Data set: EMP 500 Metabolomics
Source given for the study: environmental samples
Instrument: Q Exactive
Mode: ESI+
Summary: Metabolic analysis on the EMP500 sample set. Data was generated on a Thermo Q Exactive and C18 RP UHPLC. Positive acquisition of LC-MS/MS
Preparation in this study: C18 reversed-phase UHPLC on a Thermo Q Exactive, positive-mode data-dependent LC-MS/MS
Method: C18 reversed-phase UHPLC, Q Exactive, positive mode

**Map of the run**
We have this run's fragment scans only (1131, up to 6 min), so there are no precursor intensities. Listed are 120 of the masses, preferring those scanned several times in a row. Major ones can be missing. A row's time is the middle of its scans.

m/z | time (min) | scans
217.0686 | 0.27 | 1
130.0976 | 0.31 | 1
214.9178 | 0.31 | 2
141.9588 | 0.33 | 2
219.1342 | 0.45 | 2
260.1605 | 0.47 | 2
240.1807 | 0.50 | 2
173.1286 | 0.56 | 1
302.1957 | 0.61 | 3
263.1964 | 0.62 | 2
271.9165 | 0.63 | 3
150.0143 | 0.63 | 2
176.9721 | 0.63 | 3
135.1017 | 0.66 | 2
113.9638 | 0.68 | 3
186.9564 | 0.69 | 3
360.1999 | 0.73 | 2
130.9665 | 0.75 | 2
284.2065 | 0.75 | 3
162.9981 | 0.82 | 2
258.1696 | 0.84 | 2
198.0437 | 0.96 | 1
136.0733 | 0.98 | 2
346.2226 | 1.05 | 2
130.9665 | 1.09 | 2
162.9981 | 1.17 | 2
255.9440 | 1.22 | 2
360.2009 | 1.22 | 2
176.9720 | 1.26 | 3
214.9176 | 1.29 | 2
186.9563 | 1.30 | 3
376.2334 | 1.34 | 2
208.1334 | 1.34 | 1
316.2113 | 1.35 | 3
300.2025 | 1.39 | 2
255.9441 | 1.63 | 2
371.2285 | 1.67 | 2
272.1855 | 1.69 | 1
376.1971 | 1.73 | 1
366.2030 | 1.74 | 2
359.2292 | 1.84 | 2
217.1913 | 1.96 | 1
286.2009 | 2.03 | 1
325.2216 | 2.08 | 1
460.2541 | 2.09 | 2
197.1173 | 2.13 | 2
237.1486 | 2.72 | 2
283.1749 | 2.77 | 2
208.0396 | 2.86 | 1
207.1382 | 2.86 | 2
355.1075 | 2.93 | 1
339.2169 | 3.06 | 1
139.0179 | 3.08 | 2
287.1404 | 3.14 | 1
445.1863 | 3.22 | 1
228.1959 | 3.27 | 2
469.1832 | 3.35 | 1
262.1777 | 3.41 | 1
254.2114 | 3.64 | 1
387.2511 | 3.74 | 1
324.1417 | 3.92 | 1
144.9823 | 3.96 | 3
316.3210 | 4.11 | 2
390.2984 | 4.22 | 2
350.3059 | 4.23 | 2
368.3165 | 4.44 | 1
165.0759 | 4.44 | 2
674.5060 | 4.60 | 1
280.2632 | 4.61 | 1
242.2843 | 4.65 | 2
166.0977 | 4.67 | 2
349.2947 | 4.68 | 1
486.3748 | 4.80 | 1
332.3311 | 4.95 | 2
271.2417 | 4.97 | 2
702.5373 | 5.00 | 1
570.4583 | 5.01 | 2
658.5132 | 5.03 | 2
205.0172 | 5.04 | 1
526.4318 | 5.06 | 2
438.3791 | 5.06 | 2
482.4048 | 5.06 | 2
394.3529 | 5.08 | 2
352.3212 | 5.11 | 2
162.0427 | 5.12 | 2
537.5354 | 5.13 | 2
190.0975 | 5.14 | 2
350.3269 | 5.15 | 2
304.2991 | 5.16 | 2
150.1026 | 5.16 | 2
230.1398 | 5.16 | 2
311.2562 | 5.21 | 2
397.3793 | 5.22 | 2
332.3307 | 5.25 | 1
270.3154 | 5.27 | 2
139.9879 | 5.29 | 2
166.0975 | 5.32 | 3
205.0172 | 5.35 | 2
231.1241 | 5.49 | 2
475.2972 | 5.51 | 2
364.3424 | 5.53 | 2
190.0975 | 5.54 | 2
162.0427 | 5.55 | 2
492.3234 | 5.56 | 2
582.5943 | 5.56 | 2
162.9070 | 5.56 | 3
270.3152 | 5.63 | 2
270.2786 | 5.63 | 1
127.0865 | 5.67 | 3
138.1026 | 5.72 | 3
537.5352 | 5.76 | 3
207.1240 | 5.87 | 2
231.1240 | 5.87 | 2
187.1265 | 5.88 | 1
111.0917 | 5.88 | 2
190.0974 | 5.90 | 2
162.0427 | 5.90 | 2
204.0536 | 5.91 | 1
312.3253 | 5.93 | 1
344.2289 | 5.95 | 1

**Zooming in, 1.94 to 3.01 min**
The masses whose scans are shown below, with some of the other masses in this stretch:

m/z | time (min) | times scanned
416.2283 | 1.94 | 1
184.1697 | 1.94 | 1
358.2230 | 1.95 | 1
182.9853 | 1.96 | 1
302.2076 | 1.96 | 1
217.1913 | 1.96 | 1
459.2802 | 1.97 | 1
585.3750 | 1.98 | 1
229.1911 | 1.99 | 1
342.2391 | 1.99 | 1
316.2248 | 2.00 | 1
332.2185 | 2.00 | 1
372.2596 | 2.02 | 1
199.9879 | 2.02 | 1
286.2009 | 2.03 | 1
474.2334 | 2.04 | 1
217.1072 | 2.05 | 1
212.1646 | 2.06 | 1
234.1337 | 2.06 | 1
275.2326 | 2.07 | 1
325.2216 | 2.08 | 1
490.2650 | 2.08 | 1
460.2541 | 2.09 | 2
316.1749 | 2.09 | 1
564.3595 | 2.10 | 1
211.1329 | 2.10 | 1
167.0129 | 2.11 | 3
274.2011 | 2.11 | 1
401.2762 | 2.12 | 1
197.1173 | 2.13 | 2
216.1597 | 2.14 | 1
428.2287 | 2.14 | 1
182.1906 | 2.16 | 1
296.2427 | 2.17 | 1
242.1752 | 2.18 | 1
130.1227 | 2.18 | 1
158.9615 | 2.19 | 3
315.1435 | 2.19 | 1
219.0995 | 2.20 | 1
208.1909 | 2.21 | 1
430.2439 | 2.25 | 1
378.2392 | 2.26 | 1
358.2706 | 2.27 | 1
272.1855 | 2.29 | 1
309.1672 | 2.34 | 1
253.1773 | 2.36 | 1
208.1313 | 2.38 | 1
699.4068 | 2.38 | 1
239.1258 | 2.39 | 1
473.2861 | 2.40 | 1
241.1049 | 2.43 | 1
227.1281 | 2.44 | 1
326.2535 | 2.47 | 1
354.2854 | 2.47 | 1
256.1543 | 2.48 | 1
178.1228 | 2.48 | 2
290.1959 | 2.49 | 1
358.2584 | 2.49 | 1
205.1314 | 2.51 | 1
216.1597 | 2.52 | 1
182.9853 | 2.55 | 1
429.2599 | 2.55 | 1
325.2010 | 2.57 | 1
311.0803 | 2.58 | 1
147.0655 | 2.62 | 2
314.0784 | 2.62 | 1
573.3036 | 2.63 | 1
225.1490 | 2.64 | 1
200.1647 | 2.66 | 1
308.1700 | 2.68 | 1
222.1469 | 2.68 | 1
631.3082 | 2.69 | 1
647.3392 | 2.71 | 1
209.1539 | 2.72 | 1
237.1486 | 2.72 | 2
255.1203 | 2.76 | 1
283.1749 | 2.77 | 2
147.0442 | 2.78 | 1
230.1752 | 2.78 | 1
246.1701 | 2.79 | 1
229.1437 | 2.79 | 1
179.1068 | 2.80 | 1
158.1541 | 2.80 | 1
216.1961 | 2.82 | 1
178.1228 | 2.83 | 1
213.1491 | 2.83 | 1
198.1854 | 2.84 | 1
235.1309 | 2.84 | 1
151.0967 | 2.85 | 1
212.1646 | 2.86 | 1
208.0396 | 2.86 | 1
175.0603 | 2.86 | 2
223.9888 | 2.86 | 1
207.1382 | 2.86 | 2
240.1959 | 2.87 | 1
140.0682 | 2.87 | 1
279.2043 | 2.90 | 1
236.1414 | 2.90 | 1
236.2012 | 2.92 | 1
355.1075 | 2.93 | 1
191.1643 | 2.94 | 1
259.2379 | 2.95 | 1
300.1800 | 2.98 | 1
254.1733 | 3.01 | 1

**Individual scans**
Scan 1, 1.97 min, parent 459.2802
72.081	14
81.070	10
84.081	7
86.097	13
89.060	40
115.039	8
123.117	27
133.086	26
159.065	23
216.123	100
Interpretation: By mass alone: 133.086 C6H13O3+, 123.117 C9H15+, 115.039 C5H7O3+, 89.060 C4H9O2+, 86.097 C5H12N+, 84.081 C5H10N+, 81.070 C6H9+, 72.081 C4H10N+. Often a marker: 133.086 (polyethylene glycol unit), 89.060 (polyethylene glycol unit); isomers are possible.

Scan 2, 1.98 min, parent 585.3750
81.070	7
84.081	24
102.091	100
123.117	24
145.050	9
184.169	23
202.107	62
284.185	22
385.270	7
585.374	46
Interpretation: Ion formula probably C30H53N2O9+.
Fragment ions:
- 81.070 = C6H9+
- 84.081 = C5H10N+
- 102.091 = C5H12NO+
- 123.117 = C9H15+
- 145.050 = C6H9O4+
- 184.169 = C11H22NO+
- 202.107 = C9H16NO4+
- 284.185 = C15H26NO4+
- 385.270 = C20H37N2O5+
- 585.374 = C30H53N2O9+ (precursor)
Chance of each structure for C30H52N2O9 [M+H]+:
- CC1(C)CC(OC(=O)CCC(=O)OC2CC(C)(C)N(CCOC(=O)CCC(=O)O)C(C)(C)C2)CC(C)(C)N1CCO (in silico), p=0.10
- not listed, p=0.90

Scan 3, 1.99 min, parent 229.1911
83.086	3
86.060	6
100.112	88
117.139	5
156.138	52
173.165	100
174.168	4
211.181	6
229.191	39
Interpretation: [M+H]+ of C12H24N2O2, probably N-[6-(propanoylamino)hexyl]propanamide, CCC(=O)NCCCCCCNC(=O)CC. Class: Carboxylic acids and derivatives.
Fragment ions:
- 86.060 = C4H8NO+
- 100.112 = C6H14N+
- 117.139 = C6H17N2+
- 156.138 = C9H18NO+ loss of C3H7NO
- 173.165 = C9H21N2O+ loss of C3H4O
- 211.181 = C12H23N2O+ loss of H2O
- 229.191 = C12H25N2O2+ (precursor)
Chance of each structure for C12H24N2O2 [M+H]+:
- N-[6-(propanoylamino)hexyl]propanamide, CCC(=O)NCCCCCCNC(=O)CC, p=0.74
- not listed, p=0.26

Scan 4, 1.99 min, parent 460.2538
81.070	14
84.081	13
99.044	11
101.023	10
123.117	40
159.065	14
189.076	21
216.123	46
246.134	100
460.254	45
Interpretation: Ion formula probably C22H38NO9+.
Fragment ions:
- 81.070 = C6H9+
- 84.081 = C5H10N+
- 99.044 = C5H7O2+
- 101.023 = C4H5O3+
- 123.117 = C9H15+
- 159.065 = C7H11O4+
- 189.076 = C8H13O5+
- 216.123 = C10H18NO4+
- 246.134 = C11H20NO5+
- 460.254 = C22H38NO9+ (precursor)

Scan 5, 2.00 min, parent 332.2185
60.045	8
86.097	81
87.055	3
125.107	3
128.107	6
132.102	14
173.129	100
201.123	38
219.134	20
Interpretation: C15H30N3O5+; most likely C15H29N3O5 as [M+H]+. No structure assigned.
Fragment ions:
- 60.045 = C2H6NO+
- 86.097 = C5H12N+
- 128.107 = C7H14NO+
- 132.102 = C6H14NO2+
- 173.129 = C8H17N2O2+
- 201.123 = C9H17N2O3+
- 219.134 = C9H19N2O4+
Chance of each structure for C15H29N3O5 [M+H]+:
- Ile-Ser-Ile, CCC(C)C(N)C(=O)NC(CO)C(=O)NC(C(=O)O)C(C)CC, p=0.11
- Leu-Ser-Leu, CC(C)CC(N)C(=O)NC(CO)C(=O)NC(CC(C)C)C(=O)O, p=0.06
- Ile-Ser-Leu, CCC(C)C(N)C(=O)NC(CO)C(=O)NC(CC(C)C)C(=O)O, p=0.04
- Leu-Ser-Ile, CCC(C)C(NC(=O)C(CO)NC(=O)C(N)CC(C)C)C(=O)O, p=0.04
- not listed, p=0.75

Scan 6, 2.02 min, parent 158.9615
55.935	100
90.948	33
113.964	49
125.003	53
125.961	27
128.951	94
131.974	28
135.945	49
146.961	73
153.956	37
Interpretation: Reads as salt cluster ion.

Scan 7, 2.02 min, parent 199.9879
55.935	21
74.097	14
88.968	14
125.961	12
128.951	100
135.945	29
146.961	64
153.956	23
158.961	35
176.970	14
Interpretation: Reads as inorganic or metal-containing ion.

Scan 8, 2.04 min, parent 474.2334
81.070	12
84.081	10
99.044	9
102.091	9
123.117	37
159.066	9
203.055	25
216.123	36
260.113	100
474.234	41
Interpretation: Ion formula probably C22H36NO10+.
Fragment ions:
- 81.070 = C6H9+
- 84.081 = C5H10N+
- 99.044 = C5H7O2+
- 102.091 = C5H12NO+
- 123.117 = C9H15+
- 159.066 = C7H11O4+
- 203.055 = C8H11O6+
- 216.123 = C10H18NO4+
- 260.113 = C11H18NO6+
- 474.234 = C22H36NO10+ (precursor)

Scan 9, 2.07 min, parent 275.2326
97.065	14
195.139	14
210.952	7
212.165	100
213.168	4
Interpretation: Ion formula probably C14H31N2O3+.
Fragment ions:
- 97.065 = C6H9O+
- 212.165 = C12H22NO2+

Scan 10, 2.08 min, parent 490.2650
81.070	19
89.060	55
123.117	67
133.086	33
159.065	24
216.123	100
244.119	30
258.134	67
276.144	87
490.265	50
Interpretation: Ion formula probably C23H40NO10+. A better scan would help confirm this.
Fragment ions:
- 81.070 = C6H9+
- 89.060 = C4H9O2+
- 123.117 = C9H15+
- 133.086 = C6H13O3+
- 159.065 = C7H11O4+
- 216.123 = C10H18NO4+
- 244.119 = C11H18NO5+
- 258.134 = C12H20NO5+
- 276.144 = C12H22NO6+
- 490.265 = C23H40NO10+ (precursor)

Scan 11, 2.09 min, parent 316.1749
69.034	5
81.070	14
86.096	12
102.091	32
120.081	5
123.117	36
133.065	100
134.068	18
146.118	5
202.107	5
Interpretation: Tentative formulas, best first: C15H26NO6+, score 0.49. By mass alone: 123.117 C9H15+, 120.081 C8H10N+, 102.091 C5H12NO+, 86.096 C5H12N+, 81.070 C6H9+.

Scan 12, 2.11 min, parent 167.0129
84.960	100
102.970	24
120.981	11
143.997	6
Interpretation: Reads as inorganic or metal-containing ion.

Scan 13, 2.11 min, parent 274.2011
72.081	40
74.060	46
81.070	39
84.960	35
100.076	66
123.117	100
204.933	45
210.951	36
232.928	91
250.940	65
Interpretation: Ion formula C14H28NO4+; adduct and structure open. A better scan would help confirm this.

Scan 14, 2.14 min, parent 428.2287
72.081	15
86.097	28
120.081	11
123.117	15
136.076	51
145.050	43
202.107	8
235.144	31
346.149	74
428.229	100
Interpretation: Tentative formulas, best first: C21H34NO8+, score 0.67. Under C21H34NO8+: assigned ions: 346.149 C15H24NO8+, 202.107 C9H16NO4+, 145.050 C6H9O4+, 123.117 C9H15+.

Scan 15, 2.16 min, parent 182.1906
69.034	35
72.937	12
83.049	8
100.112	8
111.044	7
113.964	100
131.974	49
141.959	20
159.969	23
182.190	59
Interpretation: Ion formula probably C12H24N+. Much of the strong signal is not assigned to this ion.

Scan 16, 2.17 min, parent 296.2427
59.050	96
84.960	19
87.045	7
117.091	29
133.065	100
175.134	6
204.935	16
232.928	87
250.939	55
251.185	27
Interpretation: C14H34NO5+; most likely C14H30O5 as [M+NH4]+. No structure assigned.

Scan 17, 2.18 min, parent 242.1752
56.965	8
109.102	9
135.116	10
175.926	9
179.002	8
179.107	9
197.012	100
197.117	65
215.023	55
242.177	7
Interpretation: Ion formula C13H24NO3+; adduct and structure open. A better scan would help confirm this. Much of the strong signal is not assigned to this ion.

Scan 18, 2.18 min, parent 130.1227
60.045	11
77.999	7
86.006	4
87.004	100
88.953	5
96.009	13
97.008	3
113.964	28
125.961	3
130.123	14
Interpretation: Ion formula probably C7H16NO+. Much of the strong signal is not assigned to this ion.

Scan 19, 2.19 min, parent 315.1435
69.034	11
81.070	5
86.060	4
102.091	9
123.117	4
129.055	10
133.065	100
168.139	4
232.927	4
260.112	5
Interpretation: C15H23O7+; most likely C15H22O7 as [M+H]+. No structure assigned. Class: Benzene and substituted derivatives.
Fragment ions:
- 69.034 = C4H5O+
- 81.070 = C6H9+
- 129.055 = C6H9O3+
- 133.065 = C9H9O+
Chance of each structure for C15H22O7 [M+H]+:
- [(2S,3R,4R,5R)-2,3,4,5,6-pentahydroxyhexyl] 4-ethylbenzoate, CCc1ccc(C(=O)OCC(O)C(O)C(O)C(O)CO)cc1, p=0.35
- not listed, p=0.65

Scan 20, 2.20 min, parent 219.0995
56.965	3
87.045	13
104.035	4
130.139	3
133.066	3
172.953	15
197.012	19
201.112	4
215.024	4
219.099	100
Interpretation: Ion formula C11H16NaO3+; adduct and structure open. Another ion of the same compound would help confirm this.

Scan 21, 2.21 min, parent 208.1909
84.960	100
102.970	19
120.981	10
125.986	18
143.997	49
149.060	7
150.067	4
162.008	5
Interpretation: Ion formula probably C10H26NO3+. The call may need more than this one scan. Much of the strong signal is not assigned to this ion.

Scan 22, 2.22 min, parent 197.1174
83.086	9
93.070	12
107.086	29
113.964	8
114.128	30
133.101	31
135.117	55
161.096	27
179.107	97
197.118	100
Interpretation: Putatively Loliolide (C11H16O3, [M+H]+): CC1(C)CC(O)CC2(C)OC(=O)C=C12. (Organoheterocyclic compounds / Benzofurans).
Fragment ions:
- 93.070 = C7H9+
- 107.086 = C8H11+ loss of C3H6O3
- 133.101 = C10H13+ loss of CH2O2 + H2O
- 135.117 = C10H15+ loss of CH2O3
- 161.096 = C11H13O+ loss of 2 H2O
- 179.107 = C11H15O2+ loss of H2O
- 197.118 = C11H17O3+ (precursor)

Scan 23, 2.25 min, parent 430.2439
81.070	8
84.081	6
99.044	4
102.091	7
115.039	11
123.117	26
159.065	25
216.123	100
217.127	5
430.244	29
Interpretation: Ion formula C21H36NO8+; adduct and structure open. Class: Carboxylic acids and derivatives.
Fragment ions:
- 81.070 = C6H9+
- 84.081 = C5H10N+
- 99.044 = C5H7O2+
- 102.091 = C5H12NO+
- 115.039 = C5H7O3+
- 123.117 = C9H15+
- 159.065 = C7H11O4+
- 216.123 = C10H18NO4+
- 430.244 = C21H36NO8+ (precursor)

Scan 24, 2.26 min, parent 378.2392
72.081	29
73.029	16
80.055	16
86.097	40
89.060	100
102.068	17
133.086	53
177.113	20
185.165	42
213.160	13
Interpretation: Tentatively Val-Leu-Phe, CC(C)CC(NC(=O)C(N)C(C)C)C(=O)NC(Cc1ccccc1)C(=O)O or a related isomer (C20H31N3O4, [M+H]+). Class: Polypeptides.
Fragment ions:
- 72.081 = C4H10N+
- 73.029 = C3H5O2+
- 86.097 = C5H12N+
- 185.165 = C10H21N2O+
- 213.160 = C11H21N2O2+

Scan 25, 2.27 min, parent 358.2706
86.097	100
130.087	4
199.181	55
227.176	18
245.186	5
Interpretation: C18H36N3O4+; most likely C18H35N3O4 as [M+H]+. No structure assigned.
Fragment ions:
- 86.097 = C5H12N+
- 199.181 = C11H23N2O+
- 227.176 = C12H23N2O2+
- 245.186 = C12H25N2O3+
Chance of each structure for C18H35N3O4 [M+H]+:
- Leu-leu-leu, CC(C)CC(N)C(=O)NC(CC(C)C)C(=O)NC(CC(C)C)C(=O)O, p=0.15
- Ile-Ile-Ile, CCC(C)C(N)C(=O)NC(C(=O)NC(C(=O)O)C(C)CC)C(C)CC, p=0.04
- not listed, p=0.81

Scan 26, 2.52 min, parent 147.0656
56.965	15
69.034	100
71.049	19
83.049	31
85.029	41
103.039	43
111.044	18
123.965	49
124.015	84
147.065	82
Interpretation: Ion formula C6H11O4+; adduct and structure open. May be an in-source fragment.
Fragment ions:
- 69.034 = C4H5O+ loss of C2H6O3
- 71.049 = C4H7O+ loss of C2H4O3
- 83.049 = C5H7O+ loss of CH2O2 + H2O
- 85.029 = C4H5O2+ loss of C2H6O2
- 103.039 = C4H7O3+ loss of C2H4O
- 111.044 = C6H7O2+ loss of 2 H2O
- 147.065 = C6H11O4+ (precursor)

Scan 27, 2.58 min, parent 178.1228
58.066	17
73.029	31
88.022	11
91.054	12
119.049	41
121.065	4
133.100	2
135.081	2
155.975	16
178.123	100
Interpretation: Ion formula C11H16NO+; adduct and structure open.
Fragment ions:
- 58.066 = C3H8N+
- 91.054 = C7H7+ loss of C4H9NO
- 119.049 = C8H7O+ loss of C3H9N
- 121.065 = C8H9O+ loss of C3H7N
- 133.100 = C10H13+ loss of CH3NO
- 135.081 = C9H11O+ loss of C2H5N
- 178.123 = C11H16NO+ (precursor)
Chance of each structure for C11H16NO [M]+:
- trimethyl(phenacyl)azanium, C[N+](C)(C)CC(=O)c1ccccc1, p=0.40
- (2-formylphenyl)methyl-trimethylazanium, C[N+](C)(C)Cc1ccccc1C=O, p=0.14
- (3-formylphenyl)methyl-trimethylazanium, C[N+](C)(C)Cc1cccc(C=O)c1, p=0.10
- (4-formylphenyl)methyl-trimethylazanium, C[N+](C)(C)Cc1ccc(C=O)cc1, p=0.03
- not listed, p=0.33

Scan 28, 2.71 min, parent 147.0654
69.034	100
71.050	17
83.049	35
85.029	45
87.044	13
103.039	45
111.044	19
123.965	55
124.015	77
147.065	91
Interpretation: Ion formula C6H11O4+; adduct and structure open. May be an in-source fragment.
Fragment ions:
- 69.034 = C4H5O+ loss of C2H6O3
- 71.050 = C4H7O+ loss of C2H4O3
- 83.049 = C5H7O+ loss of CH2O2 + H2O
- 85.029 = C4H5O2+ loss of C2H6O2
- 87.044 = C4H7O2+ loss of C2H4O2
- 103.039 = C4H7O3+ loss of C2H4O
- 111.044 = C6H7O2+ loss of 2 H2O
- 147.065 = C6H11O4+ (precursor)

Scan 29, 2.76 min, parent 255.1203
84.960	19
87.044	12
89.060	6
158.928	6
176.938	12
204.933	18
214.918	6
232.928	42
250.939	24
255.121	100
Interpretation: Reads as inorganic or metal-containing ion.

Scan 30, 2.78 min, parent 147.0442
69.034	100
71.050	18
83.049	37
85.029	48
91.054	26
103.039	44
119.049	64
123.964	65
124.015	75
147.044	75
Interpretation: Ion formula C9H7O2+; adduct and structure open. A better scan would help confirm this.

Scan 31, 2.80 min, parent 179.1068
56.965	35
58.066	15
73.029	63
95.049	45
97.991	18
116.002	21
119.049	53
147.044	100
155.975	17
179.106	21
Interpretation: Ion formula C11H15O2+; adduct and structure open.

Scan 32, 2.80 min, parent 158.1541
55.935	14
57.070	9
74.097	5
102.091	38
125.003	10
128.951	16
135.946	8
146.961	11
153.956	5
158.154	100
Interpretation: C9H20NO+; most likely C9H19NO as [M+H]+. No structure assigned.

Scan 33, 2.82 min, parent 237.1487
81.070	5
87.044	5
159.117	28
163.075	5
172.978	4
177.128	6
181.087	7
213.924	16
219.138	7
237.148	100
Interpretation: C14H21O3+; most likely C14H20O3 as [M+H]+. No structure assigned.
Fragment ions:
- 81.070 = C6H9+
- 87.044 = C4H7O2+
- 159.117 = C12H15+ loss of C2H6O3
- 163.075 = C10H11O2+ loss of C4H10O
- 177.128 = C12H17O+ loss of C2H4O2
- 181.087 = C10H13O3+ loss of C4H8
- 219.138 = C14H19O2+ loss of H2O
- 237.148 = C14H21O3+ (precursor)
Chance of each structure for C14H20O3 [M+H]+:
- C=CC1(O)CCCC2C1=CCCC2C(=O)OC, p=0.09
- C=C1CC2OC(=O)CC2CC2C1CCC2(C)O, p=0.05
- not listed, p=0.86

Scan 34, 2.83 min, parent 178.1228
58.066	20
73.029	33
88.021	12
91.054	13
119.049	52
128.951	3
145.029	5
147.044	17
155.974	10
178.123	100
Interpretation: Ion formula C11H16NO+; adduct and structure open.
Fragment ions:
- 58.066 = C3H8N+
- 91.054 = C7H7+ loss of C4H9NO
- 119.049 = C8H7O+ loss of C3H9N
- 178.123 = C11H16NO+ (precursor)
Chance of each structure for C11H16NO [M]+:
- trimethyl(phenacyl)azanium, C[N+](C)(C)CC(=O)c1ccccc1, p=0.40
- (2-formylphenyl)methyl-trimethylazanium, C[N+](C)(C)Cc1ccccc1C=O, p=0.14
- (3-formylphenyl)methyl-trimethylazanium, C[N+](C)(C)Cc1cccc(C=O)c1, p=0.10
- (4-formylphenyl)methyl-trimethylazanium, C[N+](C)(C)Cc1ccc(C=O)cc1, p=0.03
- not listed, p=0.33

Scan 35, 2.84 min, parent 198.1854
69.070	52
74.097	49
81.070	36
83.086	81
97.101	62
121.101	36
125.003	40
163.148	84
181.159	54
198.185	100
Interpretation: Ion formula C12H24NO+; adduct and structure open.
Fragment ions:
- 69.070 = C5H9+
- 74.097 = C4H12N+
- 81.070 = C6H9+
- 83.086 = C6H11+
- 97.101 = C7H13+
- 121.101 = C9H13+
- 163.148 = C12H19+ loss of H2O + NH3
- 181.159 = C12H21O+ loss of NH3
- 198.185 = C12H24NO+ (precursor)

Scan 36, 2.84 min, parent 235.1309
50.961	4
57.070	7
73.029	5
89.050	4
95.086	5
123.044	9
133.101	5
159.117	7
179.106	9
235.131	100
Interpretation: Ion formula C12H20NaO3+; adduct and structure open. Another ion of the same compound would help confirm this.
Fragment ions:
- 57.070 = C4H9+
- 73.029 = C3H5O2+
- 95.086 = C7H11+
- 123.044 = C7H7O2+
- 133.101 = C10H13+
- 159.117 = C12H15+
- 179.106 = C11H15O2+
- 235.131 = C12H20NaO3+ (precursor)

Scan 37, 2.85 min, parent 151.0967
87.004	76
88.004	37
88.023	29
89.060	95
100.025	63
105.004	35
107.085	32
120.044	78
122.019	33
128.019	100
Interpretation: Ion formula C6H15O4+; adduct and structure open. Much of the strong signal is not assigned to this ion.

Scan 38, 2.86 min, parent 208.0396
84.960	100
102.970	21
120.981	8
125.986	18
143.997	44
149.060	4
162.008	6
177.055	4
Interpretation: Likely calcium adduct ion: CaC7H10N3O2+.

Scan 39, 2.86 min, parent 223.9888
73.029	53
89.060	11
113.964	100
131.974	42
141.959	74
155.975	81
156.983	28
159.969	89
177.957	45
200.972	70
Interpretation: Reads as inorganic or metal-containing ion.

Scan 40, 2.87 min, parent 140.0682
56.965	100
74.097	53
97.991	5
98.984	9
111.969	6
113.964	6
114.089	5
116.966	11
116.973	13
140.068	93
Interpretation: Ion formula probably C5H11NNaO2+. The call may need more than this one scan. Much of the strong signal is not assigned to this ion.

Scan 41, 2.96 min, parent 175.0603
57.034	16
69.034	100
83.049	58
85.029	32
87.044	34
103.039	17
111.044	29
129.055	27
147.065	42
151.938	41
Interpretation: Ion formula C7H11O5+; adduct and structure open.
Fragment ions:
- 57.034 = C3H5O+
- 69.034 = C4H5O+
- 83.049 = C5H7O+ loss of C2H4O4
- 85.029 = C4H5O2+ loss of C3H6O3
- 87.044 = C4H7O2+ loss of C3H4O3
- 103.039 = C4H7O3+ loss of C3H4O2
- 111.044 = C6H7O2+ loss of CH2O2 + H2O
- 129.055 = C6H9O3+ loss of CH2O2
- 147.065 = C6H11O4+ loss of CO

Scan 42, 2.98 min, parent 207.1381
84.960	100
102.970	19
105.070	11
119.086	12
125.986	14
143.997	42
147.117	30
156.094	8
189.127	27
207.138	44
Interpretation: C13H19O2+; most likely C13H18O2 as [M+H]+. No structure assigned. Much of the strong signal is not assigned to this ion.

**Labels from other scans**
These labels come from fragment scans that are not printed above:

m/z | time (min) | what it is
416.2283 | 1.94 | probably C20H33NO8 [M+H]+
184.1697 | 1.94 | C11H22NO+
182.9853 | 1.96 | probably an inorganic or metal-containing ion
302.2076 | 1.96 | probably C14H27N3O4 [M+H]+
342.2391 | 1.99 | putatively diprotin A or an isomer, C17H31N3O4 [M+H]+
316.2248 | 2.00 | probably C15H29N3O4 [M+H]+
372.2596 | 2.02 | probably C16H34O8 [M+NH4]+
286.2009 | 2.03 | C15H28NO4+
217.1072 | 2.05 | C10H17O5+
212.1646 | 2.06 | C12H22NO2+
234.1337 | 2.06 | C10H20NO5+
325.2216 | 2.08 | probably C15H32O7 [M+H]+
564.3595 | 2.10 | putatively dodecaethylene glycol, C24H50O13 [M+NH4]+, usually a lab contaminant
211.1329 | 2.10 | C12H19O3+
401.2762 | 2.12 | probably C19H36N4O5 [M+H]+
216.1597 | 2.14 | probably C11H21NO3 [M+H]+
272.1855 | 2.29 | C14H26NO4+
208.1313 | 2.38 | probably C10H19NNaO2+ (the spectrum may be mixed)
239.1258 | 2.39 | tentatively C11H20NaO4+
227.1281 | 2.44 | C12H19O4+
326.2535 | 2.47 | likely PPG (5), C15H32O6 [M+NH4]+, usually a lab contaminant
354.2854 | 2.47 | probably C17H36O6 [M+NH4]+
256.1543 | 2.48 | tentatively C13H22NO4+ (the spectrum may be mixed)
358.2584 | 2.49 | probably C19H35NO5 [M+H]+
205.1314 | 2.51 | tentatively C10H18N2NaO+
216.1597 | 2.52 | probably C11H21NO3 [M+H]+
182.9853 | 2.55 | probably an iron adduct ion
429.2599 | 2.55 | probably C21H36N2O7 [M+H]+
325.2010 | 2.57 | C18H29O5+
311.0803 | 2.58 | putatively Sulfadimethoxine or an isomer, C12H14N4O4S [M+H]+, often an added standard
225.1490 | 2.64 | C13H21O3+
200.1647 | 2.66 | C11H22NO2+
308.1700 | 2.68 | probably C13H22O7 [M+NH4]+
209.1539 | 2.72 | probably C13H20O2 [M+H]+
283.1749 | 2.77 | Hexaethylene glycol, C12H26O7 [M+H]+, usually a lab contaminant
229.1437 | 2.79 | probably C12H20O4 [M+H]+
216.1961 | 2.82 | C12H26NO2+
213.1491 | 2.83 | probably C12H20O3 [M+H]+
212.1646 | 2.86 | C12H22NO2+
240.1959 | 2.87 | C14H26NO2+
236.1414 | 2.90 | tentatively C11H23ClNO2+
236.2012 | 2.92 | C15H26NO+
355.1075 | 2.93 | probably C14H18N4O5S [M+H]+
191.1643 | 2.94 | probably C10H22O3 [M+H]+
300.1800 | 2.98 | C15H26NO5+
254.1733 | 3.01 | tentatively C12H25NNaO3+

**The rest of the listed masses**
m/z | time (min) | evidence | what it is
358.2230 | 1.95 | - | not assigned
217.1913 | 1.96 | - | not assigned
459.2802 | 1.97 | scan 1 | not assigned
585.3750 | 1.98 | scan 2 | tentatively C30H53N2O9+
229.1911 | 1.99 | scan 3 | likely N-[6-(propanoylamino)hexyl]propanamide, C12H24N2O2 [M+H]+
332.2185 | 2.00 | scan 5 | probably C15H29N3O5 [M+H]+
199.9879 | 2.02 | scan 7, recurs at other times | probably an inorganic or metal-containing ion (perhaps background, or a peak's tail)
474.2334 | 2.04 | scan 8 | tentatively C22H36NO10+
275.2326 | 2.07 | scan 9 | tentatively C14H31N2O3+
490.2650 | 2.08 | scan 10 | tentatively C23H40NO10+
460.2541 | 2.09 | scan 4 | tentatively C22H38NO9+
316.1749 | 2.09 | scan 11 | not assigned
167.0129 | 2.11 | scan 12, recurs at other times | probably an inorganic or metal-containing ion (perhaps background, or a peak's tail)
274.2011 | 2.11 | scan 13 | probably C14H28NO4+
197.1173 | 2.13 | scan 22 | putatively Loliolide, C11H16O3 [M+H]+
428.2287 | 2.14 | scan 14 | not assigned
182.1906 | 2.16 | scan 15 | tentatively C12H24N+ (the spectrum may be mixed)
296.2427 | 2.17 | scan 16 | probably C14H30O5 [M+NH4]+
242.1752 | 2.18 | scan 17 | probably C13H24NO3+ (the spectrum may be mixed)
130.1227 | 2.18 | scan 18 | tentatively C7H16NO+ (the spectrum may be mixed)
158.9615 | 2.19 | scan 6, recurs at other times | probably a salt cluster ion (perhaps background, or a peak's tail)
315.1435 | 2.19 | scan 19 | probably C15H22O7 [M+H]+
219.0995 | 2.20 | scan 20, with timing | probably [M+Na]+ of the molecule that gives 197.1173 (putatively Loliolide)
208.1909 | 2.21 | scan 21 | tentatively C10H26NO3+ (the spectrum may be mixed)
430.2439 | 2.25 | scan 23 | C21H36NO8+
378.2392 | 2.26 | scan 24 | tentatively Val-Leu-Phe or an isomer, C20H31N3O4 [M+H]+
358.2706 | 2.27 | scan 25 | probably C18H35N3O4 [M+H]+
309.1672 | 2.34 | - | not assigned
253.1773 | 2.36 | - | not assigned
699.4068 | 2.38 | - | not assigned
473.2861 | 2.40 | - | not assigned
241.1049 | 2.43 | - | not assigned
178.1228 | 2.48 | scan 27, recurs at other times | C11H16NO+ (perhaps background, or a peak's tail)
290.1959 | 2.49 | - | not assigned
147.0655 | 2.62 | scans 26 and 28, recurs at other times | C6H11O4+ (perhaps background, or a peak's tail)
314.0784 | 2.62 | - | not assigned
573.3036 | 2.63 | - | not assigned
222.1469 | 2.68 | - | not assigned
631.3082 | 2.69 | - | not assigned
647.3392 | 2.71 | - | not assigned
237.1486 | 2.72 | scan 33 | probably C14H20O3 [M+H]+
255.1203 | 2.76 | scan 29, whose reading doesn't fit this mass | not assigned
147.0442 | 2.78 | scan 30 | probably C9H7O2+
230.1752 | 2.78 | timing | probably [M+NH4]+ of the molecule that gives 213.1491 (C12H20O3)
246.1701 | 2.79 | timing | probably [M+NH4]+ of the molecule that gives 229.1437 (C12H20O4)
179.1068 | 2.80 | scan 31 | probably C11H15O2+
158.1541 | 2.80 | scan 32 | probably C9H19NO [M+H]+
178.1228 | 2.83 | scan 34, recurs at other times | C11H16NO+ (perhaps background, or a peak's tail)
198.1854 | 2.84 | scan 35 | C12H24NO+
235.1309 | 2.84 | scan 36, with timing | probably [M+Na]+ of the molecule that gives 213.1491 (C12H20O3)
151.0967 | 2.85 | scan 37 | probably C6H15O4+ (the spectrum may be mixed)
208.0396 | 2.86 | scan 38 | probably a calcium adduct ion
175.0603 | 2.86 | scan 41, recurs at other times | C7H11O5+ (perhaps background, or a peak's tail)
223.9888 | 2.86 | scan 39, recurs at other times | probably an inorganic or metal-containing ion (perhaps background, or a peak's tail)
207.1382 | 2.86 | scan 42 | probably C13H18O2 [M+H]+ (the spectrum may be mixed)
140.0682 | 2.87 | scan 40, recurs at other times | tentatively C5H11NNaO2+ (the spectrum may be mixed) (perhaps background, or a peak's tail)
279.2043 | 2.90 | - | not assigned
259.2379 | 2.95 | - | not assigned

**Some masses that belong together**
- At 2.13 min, 2 masses probably come from one molecule, putatively Loliolide (C11H16O3): 197.1173 [M+H]+ and 219.0995 [M+Na]+.
- At 2.79 min, 2 masses probably come from one molecule, C12H20O4: 229.1437 [M+H]+ and 246.1701 [M+NH4]+.
- At 2.83 min, 3 masses probably come from one molecule, C12H20O3: 213.1491 [M+H]+, 235.1309 [M+Na]+ and 230.1752 [M+NH4]+.